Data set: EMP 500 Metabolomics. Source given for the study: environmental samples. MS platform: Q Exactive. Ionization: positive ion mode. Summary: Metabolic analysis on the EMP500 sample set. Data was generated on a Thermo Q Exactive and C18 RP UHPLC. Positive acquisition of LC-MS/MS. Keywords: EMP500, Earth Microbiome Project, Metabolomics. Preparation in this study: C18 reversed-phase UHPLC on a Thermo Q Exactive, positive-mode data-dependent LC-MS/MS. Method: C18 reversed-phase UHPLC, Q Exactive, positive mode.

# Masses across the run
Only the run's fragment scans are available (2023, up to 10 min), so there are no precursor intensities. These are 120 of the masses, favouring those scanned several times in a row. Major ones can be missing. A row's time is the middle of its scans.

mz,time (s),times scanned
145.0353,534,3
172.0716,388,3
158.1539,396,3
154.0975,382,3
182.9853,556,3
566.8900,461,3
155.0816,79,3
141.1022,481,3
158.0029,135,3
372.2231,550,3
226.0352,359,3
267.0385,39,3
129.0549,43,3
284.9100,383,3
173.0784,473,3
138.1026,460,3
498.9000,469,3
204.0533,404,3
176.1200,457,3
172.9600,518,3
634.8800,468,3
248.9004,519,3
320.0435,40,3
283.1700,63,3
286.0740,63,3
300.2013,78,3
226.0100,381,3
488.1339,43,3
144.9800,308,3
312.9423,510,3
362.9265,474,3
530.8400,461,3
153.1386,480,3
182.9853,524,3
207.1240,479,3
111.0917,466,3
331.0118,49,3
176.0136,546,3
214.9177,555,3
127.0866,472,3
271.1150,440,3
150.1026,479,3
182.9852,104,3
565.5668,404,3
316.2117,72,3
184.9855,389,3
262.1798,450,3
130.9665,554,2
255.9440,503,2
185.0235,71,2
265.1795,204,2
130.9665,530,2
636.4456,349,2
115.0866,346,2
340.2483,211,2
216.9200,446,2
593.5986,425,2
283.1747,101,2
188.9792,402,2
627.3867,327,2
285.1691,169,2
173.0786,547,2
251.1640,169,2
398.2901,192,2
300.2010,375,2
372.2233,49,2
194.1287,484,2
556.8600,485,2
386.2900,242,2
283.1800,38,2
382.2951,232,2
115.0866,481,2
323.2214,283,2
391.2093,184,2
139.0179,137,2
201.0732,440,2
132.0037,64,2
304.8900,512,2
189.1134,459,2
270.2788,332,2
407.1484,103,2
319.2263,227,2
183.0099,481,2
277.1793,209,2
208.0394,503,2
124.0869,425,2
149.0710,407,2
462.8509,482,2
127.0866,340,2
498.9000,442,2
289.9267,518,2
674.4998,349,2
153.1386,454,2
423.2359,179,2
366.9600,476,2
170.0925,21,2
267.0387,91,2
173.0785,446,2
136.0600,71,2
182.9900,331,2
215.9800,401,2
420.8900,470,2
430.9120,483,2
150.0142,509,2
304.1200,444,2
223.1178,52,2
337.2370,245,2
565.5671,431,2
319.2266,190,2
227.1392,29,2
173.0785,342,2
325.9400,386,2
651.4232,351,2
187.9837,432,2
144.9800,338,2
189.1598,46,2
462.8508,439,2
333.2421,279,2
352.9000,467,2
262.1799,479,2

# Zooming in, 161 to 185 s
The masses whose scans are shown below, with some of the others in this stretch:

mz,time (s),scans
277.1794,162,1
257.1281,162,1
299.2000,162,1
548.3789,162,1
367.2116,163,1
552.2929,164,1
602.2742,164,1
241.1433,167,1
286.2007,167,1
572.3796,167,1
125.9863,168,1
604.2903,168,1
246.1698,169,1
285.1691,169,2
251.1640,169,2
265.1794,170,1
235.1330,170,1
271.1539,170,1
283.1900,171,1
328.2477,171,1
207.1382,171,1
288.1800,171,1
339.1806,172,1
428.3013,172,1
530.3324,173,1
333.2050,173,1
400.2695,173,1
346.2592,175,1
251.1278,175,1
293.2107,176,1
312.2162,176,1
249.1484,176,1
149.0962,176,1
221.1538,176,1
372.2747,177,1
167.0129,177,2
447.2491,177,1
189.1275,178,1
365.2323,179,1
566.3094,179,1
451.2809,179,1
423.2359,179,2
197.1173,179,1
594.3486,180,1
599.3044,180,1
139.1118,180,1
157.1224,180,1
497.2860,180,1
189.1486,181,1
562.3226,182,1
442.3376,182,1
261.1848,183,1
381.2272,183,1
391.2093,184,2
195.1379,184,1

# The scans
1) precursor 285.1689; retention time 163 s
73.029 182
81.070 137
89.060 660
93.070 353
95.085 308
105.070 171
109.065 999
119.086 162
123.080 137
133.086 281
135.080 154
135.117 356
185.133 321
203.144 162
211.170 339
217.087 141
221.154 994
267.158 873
Composition C15H25O5+; not identified further.
Assigned peaks:
  73.029 C3H5O2+
  81.070 C6H9+
  89.060 C4H9O2+ (C11H16O3 lost)
  93.070 C7H9+ (C8H16O5 lost)
  95.085 C7H11+ (C8H14O5 lost)
  105.070 C8H9+ (C7H16O5 lost)
  109.065 C7H9O+ (C8H16O4 lost)
  119.086 C9H11+ (C6H14O5 lost)
  123.080 C8H11O+ (C7H14O4 lost)
  133.086 C6H13O3+ (C9H12O2 lost)
  135.080 C9H11O+ (C6H14O4 lost)
  135.117 C10H15+ (C5H10O5 lost)
  185.133 C14H17+
  203.144 C14H19O+
  211.170 C13H23O2+ (C2H2O3 lost)
  221.154 C14H21O2+ (CH2O2 + H2O lost)
  267.158 C15H23O4+ (H2O lost)

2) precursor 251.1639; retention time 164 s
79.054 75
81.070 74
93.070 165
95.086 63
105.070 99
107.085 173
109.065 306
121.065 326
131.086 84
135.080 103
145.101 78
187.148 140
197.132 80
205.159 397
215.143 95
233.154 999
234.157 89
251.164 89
C15H23O3+; most likely C15H22O3 as [M+H]+. No structure assigned.
Assigned peaks:
  79.054 C6H7+ (C9H16O3 lost)
  81.070 C6H9+ (C9H14O3 lost)
  93.070 C7H9+ (C8H14O3 lost)
  95.086 C7H11+ (C8H12O3 lost)
  105.070 C8H9+ (C7H14O3 lost)
  107.085 C8H11+ (C7H12O3 lost)
  109.065 C7H9O+ (C8H14O2 lost)
  121.065 C8H9O+ (C7H14O2 lost)
  131.086 C10H11+ (C5H12O3 lost)
  135.080 C9H11O+ (C6H12O2 lost)
  145.101 C11H13+ (C4H10O3 lost)
  187.148 C14H19+ (CH2O2 + H2O lost)
  197.132 C15H17+ (3 H2O lost)
  205.159 C14H21O+ (CH2O2 lost)
  215.143 C15H19O+ (2 H2O lost)
  233.154 C15H21O2+ (H2O lost)
  251.164 C15H23O3+ (precursor)

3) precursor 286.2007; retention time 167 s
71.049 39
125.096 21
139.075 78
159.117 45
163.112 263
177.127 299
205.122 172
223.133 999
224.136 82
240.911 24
C15H28NO4+; most likely C15H24O4 as [M+NH4]+. No structure assigned.
Assigned peaks:
  139.075 C8H11O2+ (C7H17NO2 lost)
  159.117 C12H15+
  177.127 C12H17O+
  205.122 C13H17O2+
  223.133 C13H19O3+

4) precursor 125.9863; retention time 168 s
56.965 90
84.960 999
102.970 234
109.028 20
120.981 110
Probably not a sample metabolite as such: calcium adduct ion, CaC3H4NO2+.

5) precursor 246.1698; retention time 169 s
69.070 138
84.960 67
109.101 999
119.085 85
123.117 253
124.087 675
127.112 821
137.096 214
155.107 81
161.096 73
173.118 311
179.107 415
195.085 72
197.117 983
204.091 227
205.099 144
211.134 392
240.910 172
C12H24NO4+; most likely C12H20O4 as [M+NH4]+. No structure assigned. Likely class: Keto acids and derivatives.
Assigned peaks:
  69.070 C5H9+ (C7H15NO4 lost)
  109.101 C8H13+ (C4H11NO4 lost)
  119.085 C9H11+
  123.117 C9H15+ (C3H9NO4 lost)
  127.112 C8H15O+ (C4H9NO3 lost)
  137.096 C9H13O+
  155.107 C9H15O2+ (C3H9NO2 lost)
  161.096 C11H13O+
  173.118 C9H17O3+ (C3H7NO lost)
  179.107 C11H15O2+
  197.117 C11H17O3+
  211.134 C12H19O3+ (H2O + NH3 lost)

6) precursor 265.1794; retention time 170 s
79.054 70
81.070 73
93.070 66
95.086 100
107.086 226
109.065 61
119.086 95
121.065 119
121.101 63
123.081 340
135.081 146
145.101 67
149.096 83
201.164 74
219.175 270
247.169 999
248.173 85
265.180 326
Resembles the [M+H-2H2O]+ spectrum of FA 18:2;O3 (m/z 293.2111); the precursor differs by -C2H4. Ion formula C16H25O3+. The scaffold is a hypothesis.
Assigned peaks:
  79.054 C6H7+ (C10H18O3 lost)
  81.070 C6H9+ (C10H16O3 lost)
  93.070 C7H9+ (C9H16O3 lost)
  95.086 C7H11+ (C9H14O3 lost)
  107.086 C8H11+ (C8H14O3 lost)
  109.065 C7H9O+ (C9H16O2 lost)
  119.086 C9H11+ (C7H14O3 lost)
  121.065 C8H9O+ (C8H16O2 lost)
  121.101 C9H13+ (C7H12O3 lost)
  123.081 C8H11O+ (C8H14O2 lost)
  135.081 C9H11O+ (C7H14O2 lost)
  145.101 C11H13+ (C5H12O3 lost)
  149.096 C10H13O+ (C6H12O2 lost)
  201.164 C15H21+ (CH2O2 + H2O lost)
  219.175 C15H23O+ (CH2O2 lost)
  247.169 C16H23O2+ (H2O lost)
  265.180 C16H25O3+ (precursor)

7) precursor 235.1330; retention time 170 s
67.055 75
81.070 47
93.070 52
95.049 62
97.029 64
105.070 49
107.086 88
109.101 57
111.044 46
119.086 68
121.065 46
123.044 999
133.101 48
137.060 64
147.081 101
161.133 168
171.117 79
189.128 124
Composition C14H19O3+; not identified further.
Assigned peaks:
  67.055 C5H7+ (C9H12O3 lost)
  81.070 C6H9+ (C8H10O3 lost)
  93.070 C7H9+ (C7H10O3 lost)
  95.049 C6H7O+ (C8H12O2 lost)
  97.029 C5H5O2+ (C9H14O lost)
  105.070 C8H9+ (C6H10O3 lost)
  107.086 C8H11+ (C6H8O3 lost)
  109.101 C8H13+ (C6H6O3 lost)
  111.044 C6H7O2+ (C8H12O lost)
  119.086 C9H11+ (C5H8O3 lost)
  121.065 C8H9O+ (C6H10O2 lost)
  123.044 C7H7O2+ (C7H12O lost)
  133.101 C10H13+ (C4H6O3 lost)
  137.060 C8H9O2+ (C6H10O lost)
  147.081 C10H11O+ (C4H8O2 lost)
  161.133 C12H17+ (C2H2O3 lost)
  171.117 C13H15+ (CH2O2 + H2O lost)
  189.128 C13H17O+ (CH2O2 lost)

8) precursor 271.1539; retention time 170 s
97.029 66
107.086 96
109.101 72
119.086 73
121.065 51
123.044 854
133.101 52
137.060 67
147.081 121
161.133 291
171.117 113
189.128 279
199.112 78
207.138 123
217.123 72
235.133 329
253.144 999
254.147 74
Composition C14H23O5+; not identified further.
Assigned peaks:
  97.029 C5H5O2+ (C9H18O3 lost)
  107.086 C8H11+ (C6H12O5 lost)
  109.101 C8H13+ (C6H10O5 lost)
  119.086 C9H11+ (C5H12O5 lost)
  121.065 C8H9O+ (C6H14O4 lost)
  123.044 C7H7O2+ (C7H16O3 lost)
  133.101 C10H13+ (C4H10O5 lost)
  137.060 C8H9O2+ (C6H14O3 lost)
  147.081 C10H11O+
  161.133 C12H17+ (C2H6O5 lost)
  171.117 C13H15+
  189.128 C13H17O+
  199.112 C14H15O+
  207.138 C13H19O2+ (CH2O2 + H2O lost)
  217.123 C14H17O2+ (3 H2O lost)
  235.133 C14H19O3+ (2 H2O lost)
  253.144 C14H21O4+ (H2O lost)

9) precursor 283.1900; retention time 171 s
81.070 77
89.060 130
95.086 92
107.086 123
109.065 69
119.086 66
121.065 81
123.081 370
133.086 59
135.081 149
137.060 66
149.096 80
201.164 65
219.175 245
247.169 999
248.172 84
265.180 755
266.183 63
Composition C16H27O4+; not identified further.
Assigned peaks:
  81.070 C6H9+
  95.086 C7H11+ (C9H16O4 lost)
  107.086 C8H11+ (C8H16O4 lost)
  109.065 C7H9O+ (C9H18O3 lost)
  119.086 C9H11+ (C7H16O4 lost)
  121.065 C8H9O+ (C8H18O3 lost)
  123.081 C8H11O+ (C8H16O3 lost)
  135.081 C9H11O+ (C7H16O3 lost)
  137.060 C8H9O2+ (C8H18O2 lost)
  149.096 C10H13O+ (C6H14O3 lost)
  201.164 C15H21+
  219.175 C15H23O+ (CH2O2 + H2O lost)
  247.169 C16H23O2+ (2 H2O lost)
  265.180 C16H25O3+ (H2O lost)

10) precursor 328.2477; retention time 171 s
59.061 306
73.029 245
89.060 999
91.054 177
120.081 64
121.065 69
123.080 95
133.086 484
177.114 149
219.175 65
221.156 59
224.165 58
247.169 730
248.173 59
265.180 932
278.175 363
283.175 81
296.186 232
Tentative composition C18H34NO4+.
Assigned peaks:
  73.029 C3H5O2+
  91.054 C7H7+
  120.081 C8H10N+
  121.065 C8H9O+
  123.080 C8H11O+
  219.175 C15H23O+
  224.165 C13H22NO2+ (C5H12O2 lost)
  247.169 C16H23O2+
  265.180 C16H25O3+

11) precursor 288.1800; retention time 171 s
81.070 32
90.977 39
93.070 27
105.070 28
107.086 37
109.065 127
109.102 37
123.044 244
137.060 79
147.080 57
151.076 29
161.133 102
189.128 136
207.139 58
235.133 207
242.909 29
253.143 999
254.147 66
C14H26NO5+; most likely C14H22O5 as [M+NH4]+. No structure assigned.
Assigned peaks:
  109.065 C7H9O+ (C7H17NO4 lost)
  123.044 C7H7O2+
  137.060 C8H9O2+
  147.080 C10H11O+
  161.133 C12H17+
  189.128 C13H17O+
  207.139 C13H19O2+
  235.133 C14H19O3+ (2 H2O + NH3 lost)
  253.143 C14H21O4+ (H2O + NH3 lost)

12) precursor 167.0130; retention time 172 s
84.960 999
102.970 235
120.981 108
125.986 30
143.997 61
Likely inorganic or metal-containing ion.

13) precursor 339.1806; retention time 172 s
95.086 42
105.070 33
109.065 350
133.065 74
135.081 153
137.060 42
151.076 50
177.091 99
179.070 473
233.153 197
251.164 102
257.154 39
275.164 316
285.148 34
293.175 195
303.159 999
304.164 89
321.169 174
C18H27O6+; most likely C18H26O6 as [M+H]+. No structure assigned.
Assigned peaks:
  95.086 C7H11+
  109.065 C7H9O+
  133.065 C9H9O+
  135.081 C9H11O+
  137.060 C8H9O2+
  151.076 C9H11O2+ (C9H16O4 lost)
  177.091 C11H13O2+ (C7H14O4 lost)
  179.070 C10H11O3+ (C8H16O3 lost)
  233.153 C15H21O2+ (C3H6O4 lost)
  251.164 C15H23O3+ (C3H4O3 lost)
  275.164 C17H23O3+ (CH2O2 + H2O lost)
  293.175 C17H25O4+ (CH2O2 lost)
  303.159 C18H23O4+ (2 H2O lost)
  321.169 C18H25O5+ (H2O lost)

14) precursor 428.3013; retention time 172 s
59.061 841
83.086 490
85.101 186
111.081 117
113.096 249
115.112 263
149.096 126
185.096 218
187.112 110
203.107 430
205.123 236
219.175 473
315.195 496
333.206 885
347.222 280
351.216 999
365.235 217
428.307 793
Fragments with one fitting formula: 85.101 C6H13+, 83.086 C6H11+, 59.061 C2H7N2+.

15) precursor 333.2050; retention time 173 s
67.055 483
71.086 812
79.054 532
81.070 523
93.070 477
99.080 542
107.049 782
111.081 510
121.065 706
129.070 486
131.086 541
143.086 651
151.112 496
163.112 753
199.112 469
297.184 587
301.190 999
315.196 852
C20H29O4+; most likely C20H28O4 as [M+H]+. No structure assigned.
Assigned peaks:
  67.055 C5H7+
  71.086 C5H11+
  79.054 C6H7+
  81.070 C6H9+
  93.070 C7H9+
  99.080 C6H11O+
  107.049 C7H7O+
  111.081 C7H11O+
  121.065 C8H9O+
  129.070 C10H9+
  131.086 C10H11+
  143.086 C11H11+ (C9H18O4 lost)
  151.112 C10H15O+ (C10H14O3 lost)
  163.112 C11H15O+ (C9H14O3 lost)
  199.112 C14H15O+ (C6H14O3 lost)
  297.184 C20H25O2+ (2 H2O lost)
  315.196 C20H27O3+ (H2O lost)

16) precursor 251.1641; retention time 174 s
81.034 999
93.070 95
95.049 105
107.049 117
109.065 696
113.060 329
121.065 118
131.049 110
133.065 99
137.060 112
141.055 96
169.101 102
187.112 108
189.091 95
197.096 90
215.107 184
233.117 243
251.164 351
C15H23O3+; most likely C15H22O3 as [M+H]+. No structure assigned.
Assigned peaks:
  81.034 C5H5O+ (C10H18O2 lost)
  93.070 C7H9+ (C8H14O3 lost)
  95.049 C6H7O+ (C9H16O2 lost)
  107.049 C7H7O+ (C8H16O2 lost)
  109.065 C7H9O+ (C8H14O2 lost)
  113.060 C6H9O2+ (C9H14O lost)
  121.065 C8H9O+ (C7H14O2 lost)
  131.049 C9H7O+
  133.065 C9H9O+ (C6H14O2 lost)
  137.060 C8H9O2+ (C7H14O lost)
  141.055 C7H9O3+ (C8H14 lost)
  169.101 C13H13+
  187.112 C13H15O+
  189.091 C12H13O2+
  251.164 C15H23O3+ (precursor)

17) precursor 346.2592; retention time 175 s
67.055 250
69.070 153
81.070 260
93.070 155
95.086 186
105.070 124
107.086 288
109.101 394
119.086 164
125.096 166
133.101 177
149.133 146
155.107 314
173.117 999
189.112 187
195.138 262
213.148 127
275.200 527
C18H36NO5+; most likely C18H32O5 as [M+NH4]+. No structure assigned. Likely class: Fatty Acyls.
Assigned peaks:
  67.055 C5H7+
  69.070 C5H9+
  81.070 C6H9+
  93.070 C7H9+
  95.086 C7H11+
  105.070 C8H9+
  107.086 C8H11+
  109.101 C8H13+
  119.086 C9H11+
  125.096 C8H13O+
  133.101 C10H13+
  149.133 C11H17+
  155.107 C9H15O2+ (C9H21NO3 lost)
  173.117 C9H17O3+ (C9H19NO2 lost)
  189.112 C9H17O4+ (C9H19NO lost)
  213.148 C12H21O3+ (C6H15NO2 lost)
  275.200 C18H27O2+

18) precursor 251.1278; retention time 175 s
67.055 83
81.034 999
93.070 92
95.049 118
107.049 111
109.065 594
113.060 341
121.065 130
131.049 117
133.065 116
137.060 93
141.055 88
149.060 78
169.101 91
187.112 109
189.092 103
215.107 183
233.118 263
C14H19O4+; most likely C14H18O4 as [M+H]+. No structure assigned.
Assigned peaks:
  67.055 C5H7+ (C9H12O4 lost)
  81.034 C5H5O+ (C9H14O3 lost)
  93.070 C7H9+ (C7H10O4 lost)
  95.049 C6H7O+ (C8H12O3 lost)
  107.049 C7H7O+ (C7H12O3 lost)
  109.065 C7H9O+ (C7H10O3 lost)
  113.060 C6H9O2+ (C8H10O2 lost)
  121.065 C8H9O+ (C6H10O3 lost)
  131.049 C9H7O+ (C5H12O3 lost)
  133.065 C9H9O+ (C5H10O3 lost)
  137.060 C8H9O2+ (C6H10O2 lost)
  141.055 C7H9O3+ (C7H10O lost)
  149.060 C9H9O2+ (C5H10O2 lost)
  169.101 C13H13+
  187.112 C13H15O+ (CH2O2 + H2O lost)
  189.092 C12H13O2+ (C2H6O2 lost)
  215.107 C14H15O2+ (2 H2O lost)
  233.118 C14H17O3+ (H2O lost)

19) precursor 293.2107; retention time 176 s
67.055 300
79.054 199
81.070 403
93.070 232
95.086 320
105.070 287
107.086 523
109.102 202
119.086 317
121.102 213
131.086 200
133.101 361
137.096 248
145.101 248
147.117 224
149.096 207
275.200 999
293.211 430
Composition C18H29O3+; not identified further. Likely class: Fatty Acyls.
Assigned peaks:
  67.055 C5H7+
  79.054 C6H7+
  81.070 C6H9+
  93.070 C7H9+
  95.086 C7H11+ (C11H18O3 lost)
  105.070 C8H9+ (C10H20O3 lost)
  107.086 C8H11+ (C10H18O3 lost)
  109.102 C8H13+ (C10H16O3 lost)
  119.086 C9H11+ (C9H18O3 lost)
  121.102 C9H13+ (C9H16O3 lost)
  131.086 C10H11+ (C8H18O3 lost)
  133.101 C10H13+ (C8H16O3 lost)
  137.096 C9H13O+ (C9H16O2 lost)
  145.101 C11H13+ (C7H16O3 lost)
  147.117 C11H15+ (C7H14O3 lost)
  149.096 C10H13O+ (C8H16O2 lost)
  275.200 C18H27O2+ (H2O lost)
  293.211 C18H29O3+ (precursor)

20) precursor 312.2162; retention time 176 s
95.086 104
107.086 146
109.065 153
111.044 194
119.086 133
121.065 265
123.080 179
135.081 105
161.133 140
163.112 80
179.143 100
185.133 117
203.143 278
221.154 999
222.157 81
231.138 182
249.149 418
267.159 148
C17H30NO4+; most likely C17H26O4 as [M+NH4]+. No structure assigned.
Assigned peaks:
  95.086 C7H11+
  107.086 C8H11+
  109.065 C7H9O+
  111.044 C6H7O2+
  119.086 C9H11+ (C8H19NO4 lost)
  121.065 C8H9O+ (C9H21NO3 lost)
  123.080 C8H11O+ (C9H19NO3 lost)
  135.081 C9H11O+ (C8H19NO3 lost)
  161.133 C12H17+ (C5H13NO4 lost)
  163.112 C11H15O+ (C6H15NO3 lost)
  179.143 C12H19O+ (C5H11NO3 lost)
  185.133 C14H17+
  203.143 C14H19O+
  221.154 C14H21O2+ (C3H9NO2 lost)
  231.138 C15H19O2+
  249.149 C15H21O3+
  267.159 C15H23O4+ (C2H7N lost)

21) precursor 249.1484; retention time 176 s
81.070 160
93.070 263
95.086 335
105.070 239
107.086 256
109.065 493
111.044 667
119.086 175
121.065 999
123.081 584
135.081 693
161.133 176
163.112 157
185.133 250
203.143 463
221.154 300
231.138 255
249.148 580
Composition C15H21O3+; not identified further.
Assigned peaks:
  81.070 C6H9+ (C9H12O3 lost)
  93.070 C7H9+ (C8H12O3 lost)
  95.086 C7H11+ (C8H10O3 lost)
  105.070 C8H9+ (C7H12O3 lost)
  107.086 C8H11+ (C7H10O3 lost)
  109.065 C7H9O+ (C8H12O2 lost)
  111.044 C6H7O2+ (C9H14O lost)
  119.086 C9H11+ (C6H10O3 lost)
  121.065 C8H9O+ (C7H12O2 lost)
  123.081 C8H11O+ (C7H10O2 lost)
  135.081 C9H11O+ (C6H10O2 lost)
  161.133 C12H17+ (C3H4O3 lost)
  163.112 C11H15O+ (C4H6O2 lost)
  185.133 C14H17+ (CH2O2 + H2O lost)
  203.143 C14H19O+ (CH2O2 lost)
  221.154 C14H21O2+ (CO lost)
  231.138 C15H19O2+ (H2O lost)
  249.148 C15H21O3+ (precursor)

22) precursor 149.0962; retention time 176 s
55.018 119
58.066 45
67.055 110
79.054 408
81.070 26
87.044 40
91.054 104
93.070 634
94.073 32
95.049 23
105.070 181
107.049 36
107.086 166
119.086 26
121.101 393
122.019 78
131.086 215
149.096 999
Composition C10H13O+; not identified further.
Assigned peaks:
  55.018 C3H3O+ (C7H10 lost)
  67.055 C5H7+ (C5H6O lost)
  79.054 C6H7+ (C4H6O lost)
  81.070 C6H9+ (C4H4O lost)
  91.054 C7H7+ (C3H6O lost)
  93.070 C7H9+ (C3H4O lost)
  105.070 C8H9+ (C2H4O lost)
  107.049 C7H7O+ (C3H6 lost)
  107.086 C8H11+ (C2H2O lost)
  119.086 C9H11+ (CH2O lost)
  121.101 C9H13+ (CO lost)
  131.086 C10H11+ (H2O lost)
  149.096 C10H13O+ (precursor)

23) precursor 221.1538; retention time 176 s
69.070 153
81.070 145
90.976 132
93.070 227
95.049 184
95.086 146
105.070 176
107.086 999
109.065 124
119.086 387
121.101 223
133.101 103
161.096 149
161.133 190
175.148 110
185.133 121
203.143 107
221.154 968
Composition C14H21O2+; not identified further.
Assigned peaks:
  69.070 C5H9+ (C9H12O2 lost)
  81.070 C6H9+ (C8H12O2 lost)
  93.070 C7H9+ (C7H12O2 lost)
  95.049 C6H7O+ (C8H14O lost)
  95.086 C7H11+ (C7H10O2 lost)
  105.070 C8H9+ (C6H12O2 lost)
  107.086 C8H11+ (C6H10O2 lost)
  109.065 C7H9O+ (C7H12O lost)
  119.086 C9H11+ (C5H10O2 lost)
  121.101 C9H13+ (C5H8O2 lost)
  133.101 C10H13+ (C4H8O2 lost)
  161.096 C11H13O+ (C3H8O lost)
  161.133 C12H17+ (C2H4O2 lost)
  175.148 C13H19+ (CH2O2 lost)
  185.133 C14H17+ (2 H2O lost)
  203.143 C14H19O+ (H2O lost)
  221.154 C14H21O2+ (precursor)

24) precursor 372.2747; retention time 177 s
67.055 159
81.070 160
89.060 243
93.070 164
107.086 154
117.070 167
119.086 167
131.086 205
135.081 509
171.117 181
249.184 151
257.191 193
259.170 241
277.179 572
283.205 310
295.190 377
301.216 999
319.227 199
Level 3: C20H34O5 | [M+NH4]+ | dinoprost or isomer | CCCCCC(O)C=CC1C(O)CC(O)C1CC=CCCCC(=O)O. Belongs to Lipids and lipid-like molecules / Fatty Acyls.
Assigned peaks:
  67.055 C5H7+
  81.070 C6H9+
  93.070 C7H9+
  107.086 C8H11+
  117.070 C9H9+
  119.086 C9H11+
  131.086 C10H11+
  171.117 C13H15+
  257.191 C18H25O+
  283.205 C20H27O+
  301.216 C20H29O2+
  319.227 C20H31O3+ (2 H2O + NH3 lost)

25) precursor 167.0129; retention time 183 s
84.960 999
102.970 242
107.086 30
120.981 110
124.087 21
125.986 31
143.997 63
Likely inorganic or metal-containing ion.

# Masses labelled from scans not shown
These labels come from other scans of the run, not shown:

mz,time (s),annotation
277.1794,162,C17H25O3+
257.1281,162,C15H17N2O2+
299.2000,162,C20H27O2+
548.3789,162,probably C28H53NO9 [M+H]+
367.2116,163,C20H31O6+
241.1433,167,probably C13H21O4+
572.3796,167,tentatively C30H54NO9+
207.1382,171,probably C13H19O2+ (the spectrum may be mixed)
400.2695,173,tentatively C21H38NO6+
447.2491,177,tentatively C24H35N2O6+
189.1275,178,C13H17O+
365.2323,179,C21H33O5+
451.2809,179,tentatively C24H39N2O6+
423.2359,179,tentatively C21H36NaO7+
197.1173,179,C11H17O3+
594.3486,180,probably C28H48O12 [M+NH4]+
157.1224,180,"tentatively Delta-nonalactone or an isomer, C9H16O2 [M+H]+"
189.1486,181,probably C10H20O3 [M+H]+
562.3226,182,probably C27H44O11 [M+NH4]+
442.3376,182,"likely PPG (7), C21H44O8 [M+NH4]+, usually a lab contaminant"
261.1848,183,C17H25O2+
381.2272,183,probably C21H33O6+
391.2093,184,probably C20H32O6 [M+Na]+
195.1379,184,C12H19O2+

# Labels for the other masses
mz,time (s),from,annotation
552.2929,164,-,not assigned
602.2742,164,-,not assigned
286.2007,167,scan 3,probably C15H24O4 [M+NH4]+
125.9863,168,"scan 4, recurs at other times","probably a calcium adduct ion (perhaps background, or a peak's tail)"
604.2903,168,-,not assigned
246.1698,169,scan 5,probably C12H20O4 [M+NH4]+
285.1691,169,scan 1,C15H25O5+
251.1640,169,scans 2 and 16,probably C15H22O3 [M+H]+
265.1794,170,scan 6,C16H25O3+
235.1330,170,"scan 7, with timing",probably [M+H-2H2O]+ of the molecule that gives 288.1800 (C14H22O5)
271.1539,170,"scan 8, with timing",probably [M+H]+ of the molecule that gives 288.1800 (C14H22O5)
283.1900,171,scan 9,C16H27O4+
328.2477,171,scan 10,tentatively C18H34NO4+
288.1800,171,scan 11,probably C14H22O5 [M+NH4]+
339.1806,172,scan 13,probably C18H26O6 [M+H]+
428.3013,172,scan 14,not assigned
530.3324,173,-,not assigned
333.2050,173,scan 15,probably C20H28O4 [M+H]+
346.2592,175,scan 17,probably C18H32O5 [M+NH4]+
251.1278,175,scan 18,probably C14H18O4 [M+H]+
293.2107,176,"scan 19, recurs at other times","C18H29O3+ (perhaps background, or a peak's tail)"
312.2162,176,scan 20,probably C17H26O4 [M+NH4]+
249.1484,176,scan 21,C15H21O3+
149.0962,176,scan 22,C10H13O+
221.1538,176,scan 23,C14H21O2+
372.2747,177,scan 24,"tentatively dinoprost or an isomer, C20H34O5 [M+NH4]+"
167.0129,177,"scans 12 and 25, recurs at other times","probably an inorganic or metal-containing ion (perhaps background, or a peak's tail)"
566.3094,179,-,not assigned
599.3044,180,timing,probably [M+Na]+ of the molecule that gives 594.3486 (C28H48O12)
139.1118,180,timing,probably [M+H-H2O]+ of the molecule that gives 157.1224 (tentatively Delta-nonalactone or an isomer)
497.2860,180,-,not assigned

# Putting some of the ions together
- At 171 s, 3 masses probably come from one molecule, C14H22O5: 288.1800 [M+NH4]+, 271.1539 [M+H]+ and 235.1330 [M+H-2H2O]+.
- At 180 s, 2 masses probably come from one molecule, C28H48O12: 594.3486 [M+NH4]+ and 599.3044 [M+Na]+.
- At 180 s, 2 masses probably come from one molecule, tentatively Delta-nonalactone or an isomer (C9H16O2): 157.1224 [M+H]+ and 139.1118 [M+H-H2O]+.